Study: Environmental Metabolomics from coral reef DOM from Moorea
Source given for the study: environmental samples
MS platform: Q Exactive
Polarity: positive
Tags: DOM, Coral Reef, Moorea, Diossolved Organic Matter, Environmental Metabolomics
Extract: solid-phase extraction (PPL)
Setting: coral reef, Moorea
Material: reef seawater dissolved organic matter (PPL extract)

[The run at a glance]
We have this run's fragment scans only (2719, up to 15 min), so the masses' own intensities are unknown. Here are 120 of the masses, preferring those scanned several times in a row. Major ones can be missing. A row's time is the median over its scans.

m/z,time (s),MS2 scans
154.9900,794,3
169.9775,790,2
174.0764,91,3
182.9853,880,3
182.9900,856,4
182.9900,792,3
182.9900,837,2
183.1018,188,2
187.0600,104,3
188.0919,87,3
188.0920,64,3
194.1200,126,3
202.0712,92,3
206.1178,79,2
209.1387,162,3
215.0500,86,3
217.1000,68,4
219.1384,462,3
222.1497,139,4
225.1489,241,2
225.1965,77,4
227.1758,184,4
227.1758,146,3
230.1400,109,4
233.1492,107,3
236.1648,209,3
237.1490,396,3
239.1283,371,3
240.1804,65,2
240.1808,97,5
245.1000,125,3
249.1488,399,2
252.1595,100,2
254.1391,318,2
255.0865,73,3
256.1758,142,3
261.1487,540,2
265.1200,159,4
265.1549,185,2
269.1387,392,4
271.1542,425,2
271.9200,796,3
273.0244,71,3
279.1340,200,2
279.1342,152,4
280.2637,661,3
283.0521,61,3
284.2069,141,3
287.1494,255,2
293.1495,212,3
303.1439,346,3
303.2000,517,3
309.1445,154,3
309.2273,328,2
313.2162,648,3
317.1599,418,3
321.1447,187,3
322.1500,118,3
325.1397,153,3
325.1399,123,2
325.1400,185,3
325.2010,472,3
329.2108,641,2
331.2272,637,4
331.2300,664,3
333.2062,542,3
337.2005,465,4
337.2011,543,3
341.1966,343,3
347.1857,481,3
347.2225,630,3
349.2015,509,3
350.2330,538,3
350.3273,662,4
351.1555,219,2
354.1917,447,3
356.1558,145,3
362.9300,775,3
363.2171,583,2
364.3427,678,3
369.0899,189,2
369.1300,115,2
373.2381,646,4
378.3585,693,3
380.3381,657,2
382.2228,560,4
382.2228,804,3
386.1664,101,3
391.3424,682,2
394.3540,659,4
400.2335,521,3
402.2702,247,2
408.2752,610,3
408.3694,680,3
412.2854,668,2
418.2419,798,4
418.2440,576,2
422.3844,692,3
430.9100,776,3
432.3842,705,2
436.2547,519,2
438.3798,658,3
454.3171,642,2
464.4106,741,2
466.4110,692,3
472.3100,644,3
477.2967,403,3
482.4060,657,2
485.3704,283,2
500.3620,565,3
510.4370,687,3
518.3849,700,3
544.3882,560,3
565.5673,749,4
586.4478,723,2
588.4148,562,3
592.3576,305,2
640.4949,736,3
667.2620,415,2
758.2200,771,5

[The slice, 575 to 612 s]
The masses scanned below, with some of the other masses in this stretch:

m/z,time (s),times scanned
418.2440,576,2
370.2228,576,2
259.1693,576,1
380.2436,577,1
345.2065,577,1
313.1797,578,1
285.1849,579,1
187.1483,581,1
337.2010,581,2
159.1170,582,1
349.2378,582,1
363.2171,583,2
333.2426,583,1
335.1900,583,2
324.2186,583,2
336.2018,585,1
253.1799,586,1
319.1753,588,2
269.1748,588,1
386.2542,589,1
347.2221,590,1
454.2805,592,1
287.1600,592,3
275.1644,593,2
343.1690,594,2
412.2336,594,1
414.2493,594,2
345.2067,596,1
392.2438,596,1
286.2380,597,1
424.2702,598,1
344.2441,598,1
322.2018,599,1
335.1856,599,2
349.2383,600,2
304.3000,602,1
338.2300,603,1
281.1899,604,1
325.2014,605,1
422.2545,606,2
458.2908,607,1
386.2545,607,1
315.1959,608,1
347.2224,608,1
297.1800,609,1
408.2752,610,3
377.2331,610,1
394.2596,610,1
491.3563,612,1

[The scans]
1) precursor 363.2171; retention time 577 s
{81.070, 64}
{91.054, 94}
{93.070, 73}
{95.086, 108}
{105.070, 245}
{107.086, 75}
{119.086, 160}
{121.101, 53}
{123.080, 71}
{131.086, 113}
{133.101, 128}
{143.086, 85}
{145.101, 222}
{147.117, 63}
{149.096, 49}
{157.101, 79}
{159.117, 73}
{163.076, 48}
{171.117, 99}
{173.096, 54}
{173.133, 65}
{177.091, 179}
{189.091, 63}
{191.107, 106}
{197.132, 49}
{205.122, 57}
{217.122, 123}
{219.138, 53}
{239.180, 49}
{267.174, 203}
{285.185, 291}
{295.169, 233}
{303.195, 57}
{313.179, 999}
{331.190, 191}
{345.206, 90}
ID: C21H31O5+; most likely C21H30O5 as [M+H]+. No structure assigned.
Peaks: 81.070 = C6H9+; 91.054 = C7H7+; 93.070 = C7H9+; 95.086 = C7H11+; 105.070 = C8H9+; 107.086 = C8H11+; 119.086 = C9H11+; 121.101 = C9H13+; 123.080 = C8H11O+; 131.086 = C10H11+; 133.101 = C10H13+; 143.086 = C11H11+; 145.101 = C11H13+; 147.117 = C11H15+; 149.096 = C10H13O+; 157.101 = C12H13+; 159.117 = C12H15+; 163.076 = C10H11O2+; 171.117 = C13H15+; 173.096 = C12H13O+; 173.133 = C13H17+; 177.091 = C11H13O2+; 189.091 = C12H13O2+; 191.107 = C12H15O2+; 197.132 = C15H17+; 205.122 = C13H17O2+; 217.122 = C14H17O2+; 219.138 = C14H19O2+; 239.180 = C18H23+; 267.174 = C19H23O+; 285.185 = C19H25O2+ loss of C2H6O3; 295.169 = C20H23O2+; 303.195 = C19H27O3+ loss of C2H4O2; 313.179 = C20H25O3+; 331.190 = C20H27O4+ loss of CH4O; 345.206 = C21H29O4+ loss of H2O

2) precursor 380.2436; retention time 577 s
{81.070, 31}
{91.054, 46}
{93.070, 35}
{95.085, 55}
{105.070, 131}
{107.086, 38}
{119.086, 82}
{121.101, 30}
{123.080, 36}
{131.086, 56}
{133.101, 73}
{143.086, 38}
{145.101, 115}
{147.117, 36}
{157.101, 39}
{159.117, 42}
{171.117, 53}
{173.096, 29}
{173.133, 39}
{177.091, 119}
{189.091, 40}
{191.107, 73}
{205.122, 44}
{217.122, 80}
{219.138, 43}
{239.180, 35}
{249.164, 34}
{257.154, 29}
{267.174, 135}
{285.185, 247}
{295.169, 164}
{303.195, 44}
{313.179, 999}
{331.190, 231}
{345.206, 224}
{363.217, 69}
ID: Composition C21H34NO5+; not identified further.
Peaks: 91.054 = C7H7+; 95.085 = C7H11+; 105.070 = C8H9+; 119.086 = C9H11+; 131.086 = C10H11+; 133.101 = C10H13+; 145.101 = C11H13+; 159.117 = C12H15+; 171.117 = C13H15+; 177.091 = C11H13O2+; 191.107 = C12H15O2+; 205.122 = C13H17O2+; 217.122 = C14H17O2+; 219.138 = C14H19O2+; 267.174 = C19H23O+; 285.185 = C19H25O2+; 295.169 = C20H23O2+; 303.195 = C19H27O3+ loss of C2H7NO2; 313.179 = C20H25O3+; 331.190 = C20H27O4+; 345.206 = C21H29O4+ loss of H2O + NH3; 363.217 = C21H31O5+ loss of NH3

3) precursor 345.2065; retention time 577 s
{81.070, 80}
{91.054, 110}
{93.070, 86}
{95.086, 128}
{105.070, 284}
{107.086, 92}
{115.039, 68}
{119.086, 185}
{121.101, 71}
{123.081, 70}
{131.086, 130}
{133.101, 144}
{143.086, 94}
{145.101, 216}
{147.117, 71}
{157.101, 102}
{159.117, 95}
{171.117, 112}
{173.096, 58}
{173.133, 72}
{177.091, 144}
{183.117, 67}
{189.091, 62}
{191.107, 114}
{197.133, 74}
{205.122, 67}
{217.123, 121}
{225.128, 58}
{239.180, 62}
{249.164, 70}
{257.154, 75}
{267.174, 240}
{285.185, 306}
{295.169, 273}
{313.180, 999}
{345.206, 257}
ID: Composition C21H29O4+; not identified further.
Peaks: 81.070 = C6H9+; 91.054 = C7H7+; 93.070 = C7H9+; 95.086 = C7H11+; 105.070 = C8H9+; 107.086 = C8H11+; 115.039 = C5H7O3+; 119.086 = C9H11+; 121.101 = C9H13+; 123.081 = C8H11O+; 131.086 = C10H11+; 133.101 = C10H13+; 143.086 = C11H11+; 145.101 = C11H13+; 147.117 = C11H15+; 157.101 = C12H13+; 159.117 = C12H15+; 171.117 = C13H15+; 173.096 = C12H13O+; 173.133 = C13H17+; 177.091 = C11H13O2+; 183.117 = C14H15+; 189.091 = C12H13O2+; 191.107 = C12H15O2+; 197.133 = C15H17+; 205.122 = C13H17O2+; 217.123 = C14H17O2+; 225.128 = C16H17O+; 239.180 = C18H23+; 249.164 = C19H21+; 257.154 = C17H21O2+ loss of C4H8O2; 267.174 = C19H23O+ loss of C2H6O3; 285.185 = C19H25O2+ loss of C2H4O2; 295.169 = C20H23O2+; 313.180 = C20H25O3+ loss of CH4O; 345.206 = precursor

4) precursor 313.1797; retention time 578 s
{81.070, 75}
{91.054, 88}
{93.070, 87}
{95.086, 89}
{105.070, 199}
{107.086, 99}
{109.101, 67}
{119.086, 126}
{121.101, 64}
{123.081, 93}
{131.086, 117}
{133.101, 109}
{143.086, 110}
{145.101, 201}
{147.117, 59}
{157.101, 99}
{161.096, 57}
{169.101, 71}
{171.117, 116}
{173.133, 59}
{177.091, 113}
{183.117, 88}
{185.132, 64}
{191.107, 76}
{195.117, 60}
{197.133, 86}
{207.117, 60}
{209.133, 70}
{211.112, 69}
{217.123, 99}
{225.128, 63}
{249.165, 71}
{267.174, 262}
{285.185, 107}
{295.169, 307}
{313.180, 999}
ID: Composition C20H25O3+; not identified further.
Peaks: 81.070 = C6H9+; 91.054 = C7H7+; 93.070 = C7H9+; 95.086 = C7H11+; 105.070 = C8H9+; 107.086 = C8H11+; 109.101 = C8H13+; 119.086 = C9H11+; 121.101 = C9H13+; 123.081 = C8H11O+; 131.086 = C10H11+; 133.101 = C10H13+; 143.086 = C11H11+; 145.101 = C11H13+; 147.117 = C11H15+; 157.101 = C12H13+; 161.096 = C11H13O+; 169.101 = C13H13+; 171.117 = C13H15+; 173.133 = C13H17+; 177.091 = C11H13O2+; 183.117 = C14H15+; 185.132 = C14H17+; 191.107 = C12H15O2+; 195.117 = C15H15+; 197.133 = C15H17+; 207.117 = C16H15+; 209.133 = C16H17+; 211.112 = C15H15O+; 217.123 = C14H17O2+ loss of C6H8O; 225.128 = C16H17O+ loss of C4H8O2; 267.174 = C19H23O+ loss of CH2O2; 285.185 = C19H25O2+ loss of CO; 295.169 = C20H23O2+ loss of H2O; 313.180 = precursor

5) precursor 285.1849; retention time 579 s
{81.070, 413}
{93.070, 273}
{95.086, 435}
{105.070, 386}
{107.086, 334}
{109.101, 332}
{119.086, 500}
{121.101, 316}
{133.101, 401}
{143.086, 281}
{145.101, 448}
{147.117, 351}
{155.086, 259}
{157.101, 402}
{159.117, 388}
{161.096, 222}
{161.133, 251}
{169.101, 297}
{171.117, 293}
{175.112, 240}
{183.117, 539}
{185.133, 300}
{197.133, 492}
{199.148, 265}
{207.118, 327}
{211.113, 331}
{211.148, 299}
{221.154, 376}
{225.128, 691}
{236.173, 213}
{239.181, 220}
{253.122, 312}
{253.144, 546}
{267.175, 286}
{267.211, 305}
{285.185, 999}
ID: Composition C19H25O2+; not identified further.
Peaks: 81.070 = C6H9+; 93.070 = C7H9+; 95.086 = C7H11+; 105.070 = C8H9+; 107.086 = C8H11+; 109.101 = C8H13+; 119.086 = C9H11+; 121.101 = C9H13+; 133.101 = C10H13+; 143.086 = C11H11+; 145.101 = C11H13+; 147.117 = C11H15+; 155.086 = C12H11+; 157.101 = C12H13+; 159.117 = C12H15+; 161.096 = C11H13O+; 161.133 = C12H17+; 169.101 = C13H13+; 171.117 = C13H15+; 175.112 = C12H15O+; 183.117 = C14H15+; 185.133 = C14H17+; 197.133 = C15H17+ loss of C4H8O2; 199.148 = C15H19+ loss of C4H6O2; 207.118 = C16H15+; 211.113 = C15H15O+ loss of C4H10O; 211.148 = C16H19+ loss of C3H6O2; 221.154 = C14H21O2+ loss of C5H4; 225.128 = C16H17O+ loss of C3H8O; 239.181 = C18H23+ loss of CH2O2; 267.175 = C19H23O+ loss of H2O; 285.185 = precursor

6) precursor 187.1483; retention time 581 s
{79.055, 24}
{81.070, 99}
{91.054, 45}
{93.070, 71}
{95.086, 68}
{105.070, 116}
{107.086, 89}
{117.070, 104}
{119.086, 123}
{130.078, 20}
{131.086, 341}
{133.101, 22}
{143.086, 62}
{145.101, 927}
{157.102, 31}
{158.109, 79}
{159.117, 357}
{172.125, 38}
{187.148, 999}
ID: Composition C14H19+; not identified further.
Peaks: 81.070 = C6H9+; 91.054 = C7H7+ loss of C7H12; 93.070 = C7H9+ loss of C7H10; 95.086 = C7H11+ loss of C7H8; 105.070 = C8H9+ loss of C6H10; 107.086 = C8H11+ loss of C6H8; 117.070 = C9H9+ loss of C5H10; 119.086 = C9H11+ loss of C5H8; 131.086 = C10H11+ loss of C4H8; 143.086 = C11H11+ loss of C3H8; 145.101 = C11H13+ loss of C3H6; 159.117 = C12H15+ loss of C2H4; 187.148 = precursor

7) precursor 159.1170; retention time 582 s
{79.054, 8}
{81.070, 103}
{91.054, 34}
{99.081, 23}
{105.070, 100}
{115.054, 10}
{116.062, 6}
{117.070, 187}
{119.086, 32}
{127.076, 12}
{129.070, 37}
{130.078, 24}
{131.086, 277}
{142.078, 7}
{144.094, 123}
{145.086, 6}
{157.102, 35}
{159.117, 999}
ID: Composition C12H15+; not identified further.
Peaks: 81.070 = C6H9+ loss of C6H6; 91.054 = C7H7+ loss of C5H8; 105.070 = C8H9+ loss of C4H6; 117.070 = C9H9+ loss of C3H6; 119.086 = C9H11+ loss of C3H4; 129.070 = C10H9+ loss of C2H6; 131.086 = C10H11+ loss of C2H4; 144.094 = C11H12+•; 159.117 = precursor

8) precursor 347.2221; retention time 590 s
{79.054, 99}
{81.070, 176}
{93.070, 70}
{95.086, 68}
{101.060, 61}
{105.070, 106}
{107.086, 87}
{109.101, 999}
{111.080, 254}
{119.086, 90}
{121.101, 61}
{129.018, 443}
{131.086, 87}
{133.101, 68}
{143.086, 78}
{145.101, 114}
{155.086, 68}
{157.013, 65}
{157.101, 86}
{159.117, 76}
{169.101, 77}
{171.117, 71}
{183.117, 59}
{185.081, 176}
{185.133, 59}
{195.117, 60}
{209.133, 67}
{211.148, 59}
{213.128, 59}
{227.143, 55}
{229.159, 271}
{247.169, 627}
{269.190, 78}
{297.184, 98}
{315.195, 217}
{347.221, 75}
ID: C21H31O4+; most likely C21H30O4 as [M+H]+. No structure assigned.
Peaks: 79.054 = C6H7+; 81.070 = C6H9+; 93.070 = C7H9+; 95.086 = C7H11+; 101.060 = C5H9O2+; 105.070 = C8H9+; 107.086 = C8H11+; 109.101 = C8H13+; 111.080 = C7H11O+; 119.086 = C9H11+; 121.101 = C9H13+; 129.018 = C5H5O4+; 131.086 = C10H11+; 133.101 = C10H13+; 143.086 = C11H11+; 145.101 = C11H13+; 155.086 = C12H11+; 157.101 = C12H13+; 159.117 = C12H15+; 169.101 = C13H13+; 171.117 = C13H15+; 183.117 = C14H15+; 185.081 = C9H13O4+; 185.133 = C14H17+; 211.148 = C16H19+; 213.128 = C15H17O+; 227.143 = C16H19O+; 229.159 = C16H21O+; 247.169 = C16H23O2+; 269.190 = C19H25O+ loss of C2H6O3; 297.184 = C20H25O2+; 315.195 = C20H27O3+ loss of CH4O; 347.221 = precursor

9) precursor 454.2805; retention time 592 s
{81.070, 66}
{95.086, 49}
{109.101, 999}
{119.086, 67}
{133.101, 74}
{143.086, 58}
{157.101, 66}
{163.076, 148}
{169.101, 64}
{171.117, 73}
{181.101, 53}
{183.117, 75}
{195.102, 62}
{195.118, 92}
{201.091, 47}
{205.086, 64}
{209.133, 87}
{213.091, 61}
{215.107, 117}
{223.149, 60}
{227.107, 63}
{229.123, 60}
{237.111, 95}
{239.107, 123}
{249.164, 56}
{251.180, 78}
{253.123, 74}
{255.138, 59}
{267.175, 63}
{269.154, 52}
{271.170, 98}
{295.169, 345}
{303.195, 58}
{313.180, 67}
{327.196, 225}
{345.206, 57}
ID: C24H40NO7+; most likely C24H36O7 as [M+NH4]+. No structure assigned.
Peaks: 81.070 = C6H9+; 95.086 = C7H11+; 109.101 = C8H13+; 119.086 = C9H11+; 133.101 = C10H13+; 143.086 = C11H11+; 157.101 = C12H13+; 163.076 = C10H11O2+; 169.101 = C13H13+; 171.117 = C13H15+; 181.101 = C14H13+; 183.117 = C14H15+; 195.102 = C11H15O3+; 195.118 = C15H15+; 201.091 = C13H13O2+; 205.086 = C12H13O3+; 209.133 = C16H17+; 213.091 = C14H13O2+; 215.107 = C14H15O2+; 223.149 = C17H19+; 227.107 = C15H15O2+; 229.123 = C15H17O2+; 239.107 = C16H15O2+; 249.164 = C19H21+; 303.195 = C19H27O3+; 327.196 = C21H27O3+; 345.206 = C21H29O4+

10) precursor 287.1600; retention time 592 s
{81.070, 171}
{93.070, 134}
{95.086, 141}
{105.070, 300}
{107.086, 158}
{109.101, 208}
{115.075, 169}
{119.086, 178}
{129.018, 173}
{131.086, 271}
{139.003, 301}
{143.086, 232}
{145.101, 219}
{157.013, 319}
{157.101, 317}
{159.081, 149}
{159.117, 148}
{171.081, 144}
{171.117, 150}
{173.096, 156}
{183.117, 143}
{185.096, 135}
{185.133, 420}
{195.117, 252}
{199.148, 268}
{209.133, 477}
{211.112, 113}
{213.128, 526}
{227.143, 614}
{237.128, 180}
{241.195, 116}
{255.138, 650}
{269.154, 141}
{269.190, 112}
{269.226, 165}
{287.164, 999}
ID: By mass alone: 159.117 C12H15+, 157.013 C6H5O5+, 145.101 C11H13+, 131.086 C10H11+, 129.018 C5H5O4+, 119.086 C9H11+, 115.075 C6H11O2+, 109.101 C8H13+, 107.086 C8H11+, 105.070 C8H9+, 95.086 C7H11+, 93.070 C7H9+, 81.070 C6H9+.

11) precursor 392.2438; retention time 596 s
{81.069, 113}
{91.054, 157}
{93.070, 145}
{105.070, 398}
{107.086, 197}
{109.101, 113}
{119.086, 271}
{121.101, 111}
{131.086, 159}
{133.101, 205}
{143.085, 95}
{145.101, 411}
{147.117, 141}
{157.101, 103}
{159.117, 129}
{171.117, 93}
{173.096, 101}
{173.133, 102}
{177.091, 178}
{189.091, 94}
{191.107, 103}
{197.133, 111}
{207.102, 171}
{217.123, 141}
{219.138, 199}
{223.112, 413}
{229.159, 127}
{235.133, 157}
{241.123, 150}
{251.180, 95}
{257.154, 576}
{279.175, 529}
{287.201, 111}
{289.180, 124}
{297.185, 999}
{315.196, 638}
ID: Composition C22H34NO5+; not identified further.
Peaks: 81.069 = C6H9+; 91.054 = C7H7+; 93.070 = C7H9+; 105.070 = C8H9+; 107.086 = C8H11+; 109.101 = C8H13+; 119.086 = C9H11+; 121.101 = C9H13+; 131.086 = C10H11+; 133.101 = C10H13+; 143.085 = C11H11+; 145.101 = C11H13+; 147.117 = C11H15+; 157.101 = C12H13+; 159.117 = C12H15+; 171.117 = C13H15+; 173.096 = C12H13O+; 173.133 = C13H17+; 177.091 = C11H13O2+; 189.091 = C12H13O2+; 191.107 = C12H15O2+; 197.133 = C15H17+; 207.102 = C12H15O3+; 217.123 = C14H17O2+; 219.138 = C14H19O2+; 229.159 = C16H21O+; 235.133 = C14H19O3+; 251.180 = C19H23+; 257.154 = C17H21O2+; 279.175 = C20H23O+; 287.201 = C19H27O2+; 289.180 = C18H25O3+; 297.185 = C20H25O2+; 315.196 = C20H27O3+ loss of C2H7NO2

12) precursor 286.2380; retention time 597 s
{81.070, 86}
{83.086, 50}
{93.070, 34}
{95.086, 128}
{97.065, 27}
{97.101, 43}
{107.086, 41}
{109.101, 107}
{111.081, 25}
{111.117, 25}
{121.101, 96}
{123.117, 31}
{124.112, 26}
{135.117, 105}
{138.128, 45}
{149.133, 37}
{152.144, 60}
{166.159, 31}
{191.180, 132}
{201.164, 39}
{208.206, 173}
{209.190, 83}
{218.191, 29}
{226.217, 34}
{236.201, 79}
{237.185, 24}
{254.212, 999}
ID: C16H32NO3+; most likely C16H31NO3 as [M+H]+. No structure assigned.
Peaks: 81.070 = C6H9+; 83.086 = C6H11+; 95.086 = C7H11+; 97.101 = C7H13+; 107.086 = C8H11+; 109.101 = C8H13+; 121.101 = C9H13+; 135.117 = C10H15+; 138.128 = C9H16N+; 152.144 = C10H18N+; 191.180 = C14H23+; 208.206 = C14H26N+ loss of C2H6O3; 209.190 = C14H25O+ loss of C2H7NO2; 236.201 = C15H26NO+; 254.212 = C15H28NO2+ loss of CH4O

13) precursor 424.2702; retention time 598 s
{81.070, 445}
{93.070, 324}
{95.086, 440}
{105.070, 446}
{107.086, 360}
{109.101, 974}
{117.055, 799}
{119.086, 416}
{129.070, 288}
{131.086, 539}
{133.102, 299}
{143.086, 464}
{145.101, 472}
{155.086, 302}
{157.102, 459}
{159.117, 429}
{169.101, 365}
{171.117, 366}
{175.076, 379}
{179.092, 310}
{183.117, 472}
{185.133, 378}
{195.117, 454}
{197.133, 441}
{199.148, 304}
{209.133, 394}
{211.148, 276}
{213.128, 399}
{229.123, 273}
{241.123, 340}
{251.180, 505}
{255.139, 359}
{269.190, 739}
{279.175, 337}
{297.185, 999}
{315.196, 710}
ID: C23H38NO6+; most likely C23H34O6 as [M+NH4]+. No structure assigned.
Peaks: 81.070 = C6H9+; 93.070 = C7H9+; 95.086 = C7H11+; 105.070 = C8H9+; 107.086 = C8H11+; 109.101 = C8H13+; 117.055 = C5H9O3+; 119.086 = C9H11+; 129.070 = C10H9+; 131.086 = C10H11+; 133.102 = C10H13+; 143.086 = C11H11+; 145.101 = C11H13+; 155.086 = C12H11+; 157.102 = C12H13+; 159.117 = C12H15+; 169.101 = C13H13+; 171.117 = C13H15+; 175.076 = C11H11O2+; 179.092 = C7H15O5+; 183.117 = C14H15+; 185.133 = C14H17+; 195.117 = C15H15+; 197.133 = C15H17+; 199.148 = C15H19+; 209.133 = C16H17+; 211.148 = C16H19+; 213.128 = C15H17O+; 229.123 = C15H17O2+; 279.175 = C20H23O+; 297.185 = C20H25O2+; 315.196 = C20H27O3+

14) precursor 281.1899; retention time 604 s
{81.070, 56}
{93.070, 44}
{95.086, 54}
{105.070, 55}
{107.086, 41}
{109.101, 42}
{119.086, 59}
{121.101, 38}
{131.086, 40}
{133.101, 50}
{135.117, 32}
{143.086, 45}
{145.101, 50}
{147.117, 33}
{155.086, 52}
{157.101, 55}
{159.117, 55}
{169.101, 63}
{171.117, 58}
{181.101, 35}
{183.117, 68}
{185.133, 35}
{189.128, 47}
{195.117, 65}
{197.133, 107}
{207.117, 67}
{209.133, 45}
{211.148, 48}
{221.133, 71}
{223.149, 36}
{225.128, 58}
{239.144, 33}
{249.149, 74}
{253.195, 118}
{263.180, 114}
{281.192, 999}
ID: Composition C20H25O+; not identified further.
Peaks: 81.070 = C6H9+; 93.070 = C7H9+; 95.086 = C7H11+; 105.070 = C8H9+; 107.086 = C8H11+; 109.101 = C8H13+; 119.086 = C9H11+; 121.101 = C9H13+; 131.086 = C10H11+; 133.101 = C10H13+; 135.117 = C10H15+; 143.086 = C11H11+; 145.101 = C11H13+; 147.117 = C11H15+; 155.086 = C12H11+; 157.101 = C12H13+; 159.117 = C12H15+; 169.101 = C13H13+; 171.117 = C13H15+; 181.101 = C14H13+; 183.117 = C14H15+ loss of C6H10O; 185.133 = C14H17+ loss of C6H8O; 189.128 = C13H17O+ loss of C7H8; 195.117 = C15H15+ loss of C5H10O; 197.133 = C15H17+ loss of C5H8O; 207.117 = C16H15+ loss of C4H10O; 209.133 = C16H17+ loss of C4H8O; 211.148 = C16H19+ loss of C4H6O; 221.133 = C17H17+ loss of C3H8O; 223.149 = C17H19+ loss of C3H6O; 225.128 = C16H17O+ loss of C4H8; 239.144 = C17H19O+ loss of C3H6; 253.195 = C19H25+ loss of CO; 263.180 = C20H23+ loss of H2O; 281.192 = precursor

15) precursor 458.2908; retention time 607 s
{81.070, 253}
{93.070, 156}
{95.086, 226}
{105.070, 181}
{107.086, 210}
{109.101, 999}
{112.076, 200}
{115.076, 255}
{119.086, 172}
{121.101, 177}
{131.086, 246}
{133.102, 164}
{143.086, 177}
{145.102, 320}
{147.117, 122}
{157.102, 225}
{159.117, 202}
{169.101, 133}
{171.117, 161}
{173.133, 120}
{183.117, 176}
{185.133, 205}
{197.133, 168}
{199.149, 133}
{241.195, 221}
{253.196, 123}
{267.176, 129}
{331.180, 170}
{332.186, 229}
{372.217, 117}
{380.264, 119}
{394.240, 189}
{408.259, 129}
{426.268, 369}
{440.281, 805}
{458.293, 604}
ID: Composition C27H40NO5+; not identified further.
Peaks: 81.070 = C6H9+; 93.070 = C7H9+; 95.086 = C7H11+; 105.070 = C8H9+; 107.086 = C8H11+; 109.101 = C8H13+; 112.076 = C6H10NO+; 115.076 = C6H11O2+; 119.086 = C9H11+; 121.101 = C9H13+; 131.086 = C10H11+; 133.102 = C10H13+; 143.086 = C11H11+; 145.102 = C11H13+; 147.117 = C11H15+; 157.102 = C12H13+; 159.117 = C12H15+; 169.101 = C13H13+; 171.117 = C13H15+; 173.133 = C13H17+; 183.117 = C14H15+; 185.133 = C14H17+; 197.133 = C15H17+; 199.149 = C15H19+; 241.195 = C18H25+; 253.196 = C19H25+; 331.180 = C19H25NO4+•; 332.186 = C19H26NO4+; 372.217 = C22H30NO4+ loss of C5H10O; 440.281 = C27H38NO4+ loss of H2O; 458.293 = precursor

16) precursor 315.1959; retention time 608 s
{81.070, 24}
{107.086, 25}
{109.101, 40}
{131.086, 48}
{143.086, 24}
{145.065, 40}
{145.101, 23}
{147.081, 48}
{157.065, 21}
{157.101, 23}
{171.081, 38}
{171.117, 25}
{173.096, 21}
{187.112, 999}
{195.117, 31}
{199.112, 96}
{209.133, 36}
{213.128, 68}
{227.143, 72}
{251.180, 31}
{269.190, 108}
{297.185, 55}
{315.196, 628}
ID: C20H26O3, [M+H]+: 1,4a-dimethyl-9-oxo-7-propan-2-yl-3,4,10,10a-tetrahydro-2H-phenanthrene-1-carboxylic acid or an isomer (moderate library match). CC(C)c1ccc2c(c1)C(=O)CC1C(C)(C(=O)O)CCCC21C. Belongs to Lipids and lipid-like molecules > Prenol lipids.
Peaks: 81.070 = C6H9+; 107.086 = C8H11+; 109.101 = C8H13+; 131.086 = C10H11+; 143.086 = C11H11+; 145.065 = C10H9O+; 147.081 = C10H11O+; 157.065 = C11H9O+; 171.081 = C12H11O+; 171.117 = C13H15+; 173.096 = C12H13O+; 187.112 = C13H15O+; 199.112 = C14H15O+; 209.133 = C16H17+; 213.128 = C15H17O+; 227.143 = C16H19O+ loss of C4H8O2; 251.180 = C19H23+ loss of CH2O2 + H2O; 269.190 = C19H25O+ loss of CH2O2; 315.196 = precursor

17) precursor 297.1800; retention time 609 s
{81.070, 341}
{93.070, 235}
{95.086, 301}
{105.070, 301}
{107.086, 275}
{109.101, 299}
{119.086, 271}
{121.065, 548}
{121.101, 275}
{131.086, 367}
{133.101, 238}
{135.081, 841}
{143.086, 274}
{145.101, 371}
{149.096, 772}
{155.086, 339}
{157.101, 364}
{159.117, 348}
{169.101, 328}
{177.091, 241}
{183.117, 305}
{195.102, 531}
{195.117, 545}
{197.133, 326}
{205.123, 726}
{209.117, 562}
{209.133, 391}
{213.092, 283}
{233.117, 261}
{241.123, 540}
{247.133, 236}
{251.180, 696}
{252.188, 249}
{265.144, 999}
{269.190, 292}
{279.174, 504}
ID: Possibly a dimer of the ion at 149.096. By mass alone: 159.117 C12H15+, 149.096 C10H13O+, 145.101 C11H13+, 135.081 C9H11O+, 133.101 C10H13+, 131.086 C10H11+, 121.101 C9H13+, 121.065 C8H9O+, 119.086 C9H11+, 109.101 C8H13+, 107.086 C8H11+, 105.070 C8H9+, 95.086 C7H11+, 93.070 C7H9+, 81.070 C6H9+.

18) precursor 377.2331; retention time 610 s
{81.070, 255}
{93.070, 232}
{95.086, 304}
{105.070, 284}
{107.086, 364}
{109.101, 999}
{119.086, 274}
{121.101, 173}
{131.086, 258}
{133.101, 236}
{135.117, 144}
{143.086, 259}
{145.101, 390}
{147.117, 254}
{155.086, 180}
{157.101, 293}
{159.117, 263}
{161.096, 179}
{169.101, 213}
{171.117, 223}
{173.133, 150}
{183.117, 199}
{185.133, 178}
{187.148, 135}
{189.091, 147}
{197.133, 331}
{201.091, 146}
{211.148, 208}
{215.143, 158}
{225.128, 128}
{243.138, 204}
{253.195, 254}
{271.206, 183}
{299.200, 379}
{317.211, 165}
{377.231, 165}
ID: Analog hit: flexicanlin A | C=C1C(=O)C23C(O)CC4C(C)(C)CCCC4(COC(C)=O)C2C(O)CC1C3O | [M+H-H2O]+ | delta +2.0157 | +H2. That gives C22H33O5+. Probably two more hydrogens (a reduced form); the site is not known. The formula is firmer than the structure.
Peaks: 81.070 = C6H9+; 93.070 = C7H9+; 95.086 = C7H11+; 105.070 = C8H9+; 107.086 = C8H11+; 109.101 = C8H13+; 119.086 = C9H11+; 121.101 = C9H13+; 131.086 = C10H11+; 133.101 = C10H13+; 135.117 = C10H15+; 143.086 = C11H11+; 145.101 = C11H13+; 147.117 = C11H15+; 155.086 = C12H11+; 157.101 = C12H13+; 159.117 = C12H15+; 161.096 = C11H13O+; 169.101 = C13H13+; 171.117 = C13H15+; 173.133 = C13H17+; 183.117 = C14H15+; 185.133 = C14H17+; 189.091 = C12H13O2+; 197.133 = C15H17+; 201.091 = C13H13O2+; 211.148 = C16H19+; 243.138 = C16H19O2+; 253.195 = C19H25+; 271.206 = C19H27O+; 299.200 = C20H27O2+ loss of C2H6O3; 317.211 = C20H29O3+ loss of C2H4O2; 377.231 = precursor

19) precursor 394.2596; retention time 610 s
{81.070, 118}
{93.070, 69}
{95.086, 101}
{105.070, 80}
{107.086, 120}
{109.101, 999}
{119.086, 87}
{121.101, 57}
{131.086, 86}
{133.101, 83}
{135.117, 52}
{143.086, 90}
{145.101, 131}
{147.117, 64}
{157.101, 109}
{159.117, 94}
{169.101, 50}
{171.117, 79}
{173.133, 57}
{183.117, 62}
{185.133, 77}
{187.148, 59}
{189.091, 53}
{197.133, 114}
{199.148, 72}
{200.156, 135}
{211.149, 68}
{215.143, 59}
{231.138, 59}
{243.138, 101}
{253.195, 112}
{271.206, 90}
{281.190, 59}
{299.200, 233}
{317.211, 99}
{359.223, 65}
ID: C22H36NO5+; most likely C22H32O5 as [M+NH4]+. No structure assigned.
Peaks: 81.070 = C6H9+; 93.070 = C7H9+; 95.086 = C7H11+; 105.070 = C8H9+; 107.086 = C8H11+; 109.101 = C8H13+; 119.086 = C9H11+; 121.101 = C9H13+; 131.086 = C10H11+; 133.101 = C10H13+; 135.117 = C10H15+; 143.086 = C11H11+; 145.101 = C11H13+; 147.117 = C11H15+; 157.101 = C12H13+; 159.117 = C12H15+; 169.101 = C13H13+; 171.117 = C13H15+; 173.133 = C13H17+; 183.117 = C14H15+; 185.133 = C14H17+; 187.148 = C14H19+; 189.091 = C12H13O2+; 197.133 = C15H17+; 199.148 = C15H19+; 200.156 = C15H20+•; 211.149 = C16H19+; 215.143 = C15H19O+; 231.138 = C15H19O2+; 253.195 = C19H25+; 271.206 = C19H27O+; 281.190 = C20H25O+; 299.200 = C20H27O2+; 317.211 = C20H29O3+ loss of C2H7NO2; 359.223 = C22H31O4+ loss of H2O + NH3

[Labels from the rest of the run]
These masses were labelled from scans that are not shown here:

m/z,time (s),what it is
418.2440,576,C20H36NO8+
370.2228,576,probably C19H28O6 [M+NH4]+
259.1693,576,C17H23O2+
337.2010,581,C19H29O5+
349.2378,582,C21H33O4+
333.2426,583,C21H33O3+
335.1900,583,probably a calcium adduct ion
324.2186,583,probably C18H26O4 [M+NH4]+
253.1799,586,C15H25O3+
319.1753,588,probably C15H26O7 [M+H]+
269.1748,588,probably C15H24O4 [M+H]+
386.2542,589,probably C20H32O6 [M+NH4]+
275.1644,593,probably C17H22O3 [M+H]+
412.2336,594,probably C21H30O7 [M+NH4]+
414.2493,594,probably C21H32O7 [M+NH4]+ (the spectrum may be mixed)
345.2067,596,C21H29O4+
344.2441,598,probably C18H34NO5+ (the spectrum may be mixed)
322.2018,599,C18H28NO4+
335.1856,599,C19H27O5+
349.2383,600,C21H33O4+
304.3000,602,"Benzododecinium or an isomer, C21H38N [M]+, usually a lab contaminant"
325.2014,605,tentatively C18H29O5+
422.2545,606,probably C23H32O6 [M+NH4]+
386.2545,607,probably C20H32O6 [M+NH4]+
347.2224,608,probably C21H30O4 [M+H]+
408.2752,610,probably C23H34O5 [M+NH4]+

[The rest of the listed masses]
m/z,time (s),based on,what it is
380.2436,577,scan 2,C21H34NO5+
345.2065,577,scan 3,C21H29O4+
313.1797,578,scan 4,C20H25O3+
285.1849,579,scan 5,C19H25O2+
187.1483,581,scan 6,C14H19+
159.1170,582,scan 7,C12H15+
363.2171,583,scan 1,probably C21H30O5 [M+H]+
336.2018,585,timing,probably [M+NH4]+ of the molecule that gives 319.1753 (C15H26O7)
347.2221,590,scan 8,probably C21H30O4 [M+H]+
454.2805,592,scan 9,probably C24H36O7 [M+NH4]+
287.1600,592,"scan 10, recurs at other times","no label (perhaps background, or a peak's tail)"
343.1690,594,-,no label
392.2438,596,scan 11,C22H34NO5+
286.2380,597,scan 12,probably C16H31NO3 [M+H]+
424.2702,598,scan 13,probably C23H34O6 [M+NH4]+
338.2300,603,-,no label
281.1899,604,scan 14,C20H25O+
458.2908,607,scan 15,C27H40NO5+
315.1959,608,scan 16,"tentatively 1,4a-dimethyl-9-oxo-7-propan-2-yl-3,4,10,10a-tetrahydro-2H-phenanthrene-1-carboxylic acid or an isomer, C20H26O3 [M+H]+"
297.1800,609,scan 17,no label
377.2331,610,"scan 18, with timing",probably [M+H]+ of the molecule that gives 394.2596 (C22H32O5)
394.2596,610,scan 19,probably C22H32O5 [M+NH4]+
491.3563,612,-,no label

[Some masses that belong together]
- At 588 s, 2 masses probably come from one molecule, C15H26O7: 319.1753 [M+H]+ and 336.2018 [M+NH4]+.
- At 610 s, 2 masses probably come from one molecule, C22H32O5: 394.2596 [M+NH4]+ and 377.2331 [M+H]+.